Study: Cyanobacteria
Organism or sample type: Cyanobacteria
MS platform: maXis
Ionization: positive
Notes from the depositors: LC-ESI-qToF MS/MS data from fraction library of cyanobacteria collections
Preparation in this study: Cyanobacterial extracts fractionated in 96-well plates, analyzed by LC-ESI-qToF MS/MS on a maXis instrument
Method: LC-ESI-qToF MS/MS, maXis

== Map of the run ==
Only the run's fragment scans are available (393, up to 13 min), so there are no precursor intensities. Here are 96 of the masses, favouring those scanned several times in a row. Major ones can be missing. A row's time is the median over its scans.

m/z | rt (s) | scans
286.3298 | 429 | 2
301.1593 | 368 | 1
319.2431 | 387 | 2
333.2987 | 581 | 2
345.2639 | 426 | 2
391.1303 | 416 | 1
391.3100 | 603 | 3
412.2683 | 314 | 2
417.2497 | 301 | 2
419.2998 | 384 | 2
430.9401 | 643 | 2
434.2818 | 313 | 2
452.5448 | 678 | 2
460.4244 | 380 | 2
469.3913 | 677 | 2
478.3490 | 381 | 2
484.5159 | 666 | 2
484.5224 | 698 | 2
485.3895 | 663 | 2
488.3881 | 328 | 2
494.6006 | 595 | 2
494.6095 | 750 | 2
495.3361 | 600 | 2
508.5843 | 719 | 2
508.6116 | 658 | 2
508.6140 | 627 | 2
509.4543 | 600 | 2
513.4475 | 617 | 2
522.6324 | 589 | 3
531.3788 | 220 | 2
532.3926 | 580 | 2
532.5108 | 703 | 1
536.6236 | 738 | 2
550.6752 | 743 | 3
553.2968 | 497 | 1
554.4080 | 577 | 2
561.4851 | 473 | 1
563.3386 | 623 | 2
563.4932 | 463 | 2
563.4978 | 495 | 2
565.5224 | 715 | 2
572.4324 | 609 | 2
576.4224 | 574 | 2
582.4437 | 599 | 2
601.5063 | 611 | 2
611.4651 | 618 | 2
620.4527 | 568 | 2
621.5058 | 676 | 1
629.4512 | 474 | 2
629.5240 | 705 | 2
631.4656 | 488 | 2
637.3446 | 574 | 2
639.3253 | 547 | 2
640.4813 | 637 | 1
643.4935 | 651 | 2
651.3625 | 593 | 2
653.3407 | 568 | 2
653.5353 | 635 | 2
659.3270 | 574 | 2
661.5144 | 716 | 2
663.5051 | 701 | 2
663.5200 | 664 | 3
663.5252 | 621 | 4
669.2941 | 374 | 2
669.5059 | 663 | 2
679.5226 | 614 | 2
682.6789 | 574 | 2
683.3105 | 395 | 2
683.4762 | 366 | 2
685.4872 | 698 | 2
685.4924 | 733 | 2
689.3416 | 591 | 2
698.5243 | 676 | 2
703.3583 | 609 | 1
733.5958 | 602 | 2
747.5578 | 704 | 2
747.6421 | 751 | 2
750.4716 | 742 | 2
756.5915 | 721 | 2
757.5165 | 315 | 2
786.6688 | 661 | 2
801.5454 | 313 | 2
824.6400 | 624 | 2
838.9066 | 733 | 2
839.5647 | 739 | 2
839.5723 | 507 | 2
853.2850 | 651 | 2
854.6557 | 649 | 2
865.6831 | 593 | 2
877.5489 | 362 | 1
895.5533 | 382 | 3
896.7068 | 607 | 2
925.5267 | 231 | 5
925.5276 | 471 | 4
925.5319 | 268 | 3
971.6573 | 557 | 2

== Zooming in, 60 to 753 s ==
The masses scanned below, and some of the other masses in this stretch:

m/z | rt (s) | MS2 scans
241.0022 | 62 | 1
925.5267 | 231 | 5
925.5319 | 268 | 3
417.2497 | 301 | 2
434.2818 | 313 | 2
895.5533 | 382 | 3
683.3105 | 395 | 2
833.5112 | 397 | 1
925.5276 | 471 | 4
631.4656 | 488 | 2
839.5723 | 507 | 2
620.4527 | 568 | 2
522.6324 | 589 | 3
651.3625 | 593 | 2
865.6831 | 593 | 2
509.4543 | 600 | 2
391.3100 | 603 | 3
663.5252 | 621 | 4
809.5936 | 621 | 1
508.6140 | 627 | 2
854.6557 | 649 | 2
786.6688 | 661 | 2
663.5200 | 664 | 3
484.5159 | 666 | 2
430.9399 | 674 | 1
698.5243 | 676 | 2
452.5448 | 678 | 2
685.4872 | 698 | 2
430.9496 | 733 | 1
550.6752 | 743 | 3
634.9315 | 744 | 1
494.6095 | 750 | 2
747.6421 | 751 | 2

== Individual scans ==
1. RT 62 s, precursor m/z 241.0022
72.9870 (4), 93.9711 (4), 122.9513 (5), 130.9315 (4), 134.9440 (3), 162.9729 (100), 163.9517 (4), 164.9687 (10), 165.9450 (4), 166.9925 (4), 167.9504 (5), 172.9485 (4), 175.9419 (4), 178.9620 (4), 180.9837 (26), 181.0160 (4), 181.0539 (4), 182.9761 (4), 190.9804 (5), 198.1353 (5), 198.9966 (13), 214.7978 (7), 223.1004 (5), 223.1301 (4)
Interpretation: Best ion formula, uncertain: C8H11Cl2O4+. A better scan would help confirm this.
Fragment ions:
180.9837 = C6H7Cl2O2+
162.9729 = C6H5Cl2O+
130.9315 = CHCl2O3+

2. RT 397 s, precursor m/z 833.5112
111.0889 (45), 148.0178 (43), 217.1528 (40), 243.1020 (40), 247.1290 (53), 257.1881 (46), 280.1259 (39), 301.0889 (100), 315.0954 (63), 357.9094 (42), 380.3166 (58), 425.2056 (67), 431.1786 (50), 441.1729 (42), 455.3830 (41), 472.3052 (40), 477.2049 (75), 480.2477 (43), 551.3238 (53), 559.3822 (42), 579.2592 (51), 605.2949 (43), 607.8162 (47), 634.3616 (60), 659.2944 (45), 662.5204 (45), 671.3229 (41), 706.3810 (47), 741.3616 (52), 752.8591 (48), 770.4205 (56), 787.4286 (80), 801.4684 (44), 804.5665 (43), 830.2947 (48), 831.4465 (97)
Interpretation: Best ion formula, uncertain: C48H72NaO10+. What was isolated is the M+2 isotope of that ion.

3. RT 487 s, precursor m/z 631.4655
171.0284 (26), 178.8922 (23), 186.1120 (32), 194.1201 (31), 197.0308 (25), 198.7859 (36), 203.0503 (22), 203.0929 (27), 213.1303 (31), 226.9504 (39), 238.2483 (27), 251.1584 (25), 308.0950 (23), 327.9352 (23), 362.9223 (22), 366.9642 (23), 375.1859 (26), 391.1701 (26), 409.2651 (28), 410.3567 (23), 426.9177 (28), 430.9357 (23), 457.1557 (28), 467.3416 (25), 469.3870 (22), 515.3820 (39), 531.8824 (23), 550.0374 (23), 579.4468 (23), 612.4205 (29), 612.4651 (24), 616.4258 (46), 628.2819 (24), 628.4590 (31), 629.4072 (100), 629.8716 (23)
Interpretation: Best ion formula, uncertain: C40H64NaO4+. A better scan would help confirm this.

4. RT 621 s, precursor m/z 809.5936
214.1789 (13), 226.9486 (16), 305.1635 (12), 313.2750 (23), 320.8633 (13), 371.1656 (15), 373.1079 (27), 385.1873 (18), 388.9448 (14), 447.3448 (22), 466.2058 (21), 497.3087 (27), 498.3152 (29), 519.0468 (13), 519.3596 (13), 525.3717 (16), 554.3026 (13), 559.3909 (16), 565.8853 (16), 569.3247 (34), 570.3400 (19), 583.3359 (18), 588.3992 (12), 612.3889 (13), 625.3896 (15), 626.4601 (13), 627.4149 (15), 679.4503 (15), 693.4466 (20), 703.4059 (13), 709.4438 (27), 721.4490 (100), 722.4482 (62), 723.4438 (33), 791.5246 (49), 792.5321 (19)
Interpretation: Best ion formula, uncertain: C50H81O8+. This ion alone may not settle the call.

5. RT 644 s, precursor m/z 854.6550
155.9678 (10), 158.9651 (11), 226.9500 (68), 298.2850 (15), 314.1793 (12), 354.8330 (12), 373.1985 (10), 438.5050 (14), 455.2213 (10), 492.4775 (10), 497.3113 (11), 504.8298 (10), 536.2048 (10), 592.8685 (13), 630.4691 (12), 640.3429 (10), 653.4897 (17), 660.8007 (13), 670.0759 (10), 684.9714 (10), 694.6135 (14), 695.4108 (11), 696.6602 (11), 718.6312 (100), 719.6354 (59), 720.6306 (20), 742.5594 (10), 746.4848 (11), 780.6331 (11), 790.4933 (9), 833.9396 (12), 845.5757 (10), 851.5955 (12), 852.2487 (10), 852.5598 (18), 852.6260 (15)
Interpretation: Best ion formula, uncertain: C52H88NO8+. This ion alone may not settle the call.
Fragment ions:
742.5594 = C45H76NO7+
719.6354 = C49H83O3+
718.6312 = C45H84NO5+
694.6135 = C46H80NO3+
630.4691 = C38H64NO6+
497.3113 = C27H45O8+
492.4775 = C32H62NO2+
455.2213 = C30H31O4+
438.5050 = C30H64N+
314.1793 = C12H28NO8+

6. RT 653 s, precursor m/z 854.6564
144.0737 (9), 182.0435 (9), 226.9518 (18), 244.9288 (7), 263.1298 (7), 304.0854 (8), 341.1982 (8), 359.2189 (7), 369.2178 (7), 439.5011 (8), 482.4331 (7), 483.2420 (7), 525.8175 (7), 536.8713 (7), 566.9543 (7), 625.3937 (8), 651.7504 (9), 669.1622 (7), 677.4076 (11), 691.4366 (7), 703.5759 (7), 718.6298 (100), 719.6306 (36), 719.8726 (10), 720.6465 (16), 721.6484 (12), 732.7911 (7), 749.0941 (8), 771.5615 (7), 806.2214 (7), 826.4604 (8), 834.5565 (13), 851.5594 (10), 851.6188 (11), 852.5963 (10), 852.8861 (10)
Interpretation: Tentatively Diisononyl phthalate, CC(C)CCCCCCOC(=O)c1ccccc1C(=O)OCCCCCCC(C)C or a related isomer (C26H42O4, [2M+NH4]+). This ion alone may not settle the call.
Fragment ions:
721.6484 = C49H85O3+
718.6298 = C45H84NO5+
703.5759 = C51H75O+
482.4331 = C33H56NO+
369.2178 = C27H29O+
359.2189 = C22H31O4+
182.0435 = C8H8NO4+

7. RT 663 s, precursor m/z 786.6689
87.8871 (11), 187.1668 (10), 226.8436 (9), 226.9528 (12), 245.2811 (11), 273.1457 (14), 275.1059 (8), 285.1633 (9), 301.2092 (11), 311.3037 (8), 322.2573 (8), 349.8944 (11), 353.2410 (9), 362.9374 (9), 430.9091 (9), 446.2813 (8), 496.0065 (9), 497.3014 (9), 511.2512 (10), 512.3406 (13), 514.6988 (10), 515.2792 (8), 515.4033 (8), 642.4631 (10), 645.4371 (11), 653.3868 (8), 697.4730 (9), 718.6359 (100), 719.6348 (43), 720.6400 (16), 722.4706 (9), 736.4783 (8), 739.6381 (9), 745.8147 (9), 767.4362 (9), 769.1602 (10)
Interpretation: Tentatively tryptamine-C15:0, CCCCCCCCCCCCCCC(=O)NCCc1c[nH]c2ccccc12 or a related isomer (C25H40N2O, [2M+NH4]+). This ion alone may not settle the call.
Fragment ions:
718.6359 = C46H80N5O+
515.4033 = C35H51N2O+
446.2813 = C28H36N3O2+
322.2573 = C17H32N5O+
311.3037 = C19H39N2O+
285.1633 = C22H21+
275.1059 = C19H15O2+

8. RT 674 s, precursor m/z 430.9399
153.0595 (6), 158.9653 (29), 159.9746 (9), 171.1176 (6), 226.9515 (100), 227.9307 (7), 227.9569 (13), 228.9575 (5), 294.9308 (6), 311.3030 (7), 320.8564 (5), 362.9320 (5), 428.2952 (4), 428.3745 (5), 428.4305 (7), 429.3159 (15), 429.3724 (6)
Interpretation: Likely inorganic or metal-containing ion.

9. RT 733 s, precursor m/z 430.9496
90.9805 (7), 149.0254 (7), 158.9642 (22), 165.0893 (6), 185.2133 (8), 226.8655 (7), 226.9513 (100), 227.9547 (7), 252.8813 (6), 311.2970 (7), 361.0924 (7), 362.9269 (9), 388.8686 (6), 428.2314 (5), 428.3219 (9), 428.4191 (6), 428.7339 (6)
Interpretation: Likely inorganic or metal-containing ion.

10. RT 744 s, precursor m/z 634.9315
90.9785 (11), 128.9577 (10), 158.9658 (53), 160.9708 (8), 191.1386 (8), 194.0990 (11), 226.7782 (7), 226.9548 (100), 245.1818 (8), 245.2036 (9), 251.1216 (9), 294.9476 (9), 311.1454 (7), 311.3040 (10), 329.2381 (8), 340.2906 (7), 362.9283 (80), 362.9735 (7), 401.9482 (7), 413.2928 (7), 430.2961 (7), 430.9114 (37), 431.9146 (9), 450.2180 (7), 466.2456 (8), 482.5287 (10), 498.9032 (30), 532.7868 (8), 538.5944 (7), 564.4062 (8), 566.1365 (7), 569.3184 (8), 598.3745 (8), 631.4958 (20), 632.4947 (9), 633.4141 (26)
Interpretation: Likely inorganic or metal-containing ion. A better scan would help confirm this.

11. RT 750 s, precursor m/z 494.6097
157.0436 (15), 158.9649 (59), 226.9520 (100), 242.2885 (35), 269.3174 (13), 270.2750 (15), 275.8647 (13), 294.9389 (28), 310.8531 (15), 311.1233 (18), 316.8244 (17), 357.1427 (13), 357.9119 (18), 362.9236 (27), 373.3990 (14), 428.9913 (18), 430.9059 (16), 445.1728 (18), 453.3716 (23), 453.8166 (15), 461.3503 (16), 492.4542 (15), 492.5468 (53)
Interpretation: Likely inorganic or metal-containing ion. A better scan would help confirm this.

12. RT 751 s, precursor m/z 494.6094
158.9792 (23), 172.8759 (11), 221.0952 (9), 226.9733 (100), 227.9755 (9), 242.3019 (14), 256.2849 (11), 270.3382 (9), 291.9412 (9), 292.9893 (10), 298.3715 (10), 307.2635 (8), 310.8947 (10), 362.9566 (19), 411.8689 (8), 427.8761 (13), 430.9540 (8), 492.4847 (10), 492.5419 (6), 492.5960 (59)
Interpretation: Likely inorganic or metal-containing ion. A better scan would help confirm this.

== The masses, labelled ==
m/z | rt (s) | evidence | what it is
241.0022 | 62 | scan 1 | tentatively C8H11Cl2O4+
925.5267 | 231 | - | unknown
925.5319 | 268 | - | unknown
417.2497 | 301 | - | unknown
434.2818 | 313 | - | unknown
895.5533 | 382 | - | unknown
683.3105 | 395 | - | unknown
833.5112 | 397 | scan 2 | perhaps an isotope peak of C48H72NaO10+
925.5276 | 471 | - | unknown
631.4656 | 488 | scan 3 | tentatively C40H64NaO4+
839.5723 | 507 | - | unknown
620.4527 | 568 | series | probably a PEG-type polymer or detergent, in a series with steps of C2H4O
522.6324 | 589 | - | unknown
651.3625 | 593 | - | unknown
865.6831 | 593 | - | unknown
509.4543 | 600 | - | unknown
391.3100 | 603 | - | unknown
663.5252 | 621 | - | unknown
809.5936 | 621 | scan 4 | tentatively C50H81O8+
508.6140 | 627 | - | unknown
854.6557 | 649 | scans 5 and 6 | tentatively Diisononyl phthalate or an isomer, C26H42O4 [2M+NH4]+, usually a lab contaminant
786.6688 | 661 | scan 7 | tentatively tryptamine-C15:0 or an isomer, C25H40N2O [2M+NH4]+
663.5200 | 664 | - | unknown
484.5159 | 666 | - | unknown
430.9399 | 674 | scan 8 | probably an inorganic or metal-containing ion
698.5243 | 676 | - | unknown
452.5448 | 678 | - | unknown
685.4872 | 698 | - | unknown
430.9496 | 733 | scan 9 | probably an inorganic or metal-containing ion
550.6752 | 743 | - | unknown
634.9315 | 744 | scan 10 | probably an inorganic or metal-containing ion
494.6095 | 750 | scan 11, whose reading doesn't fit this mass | unknown
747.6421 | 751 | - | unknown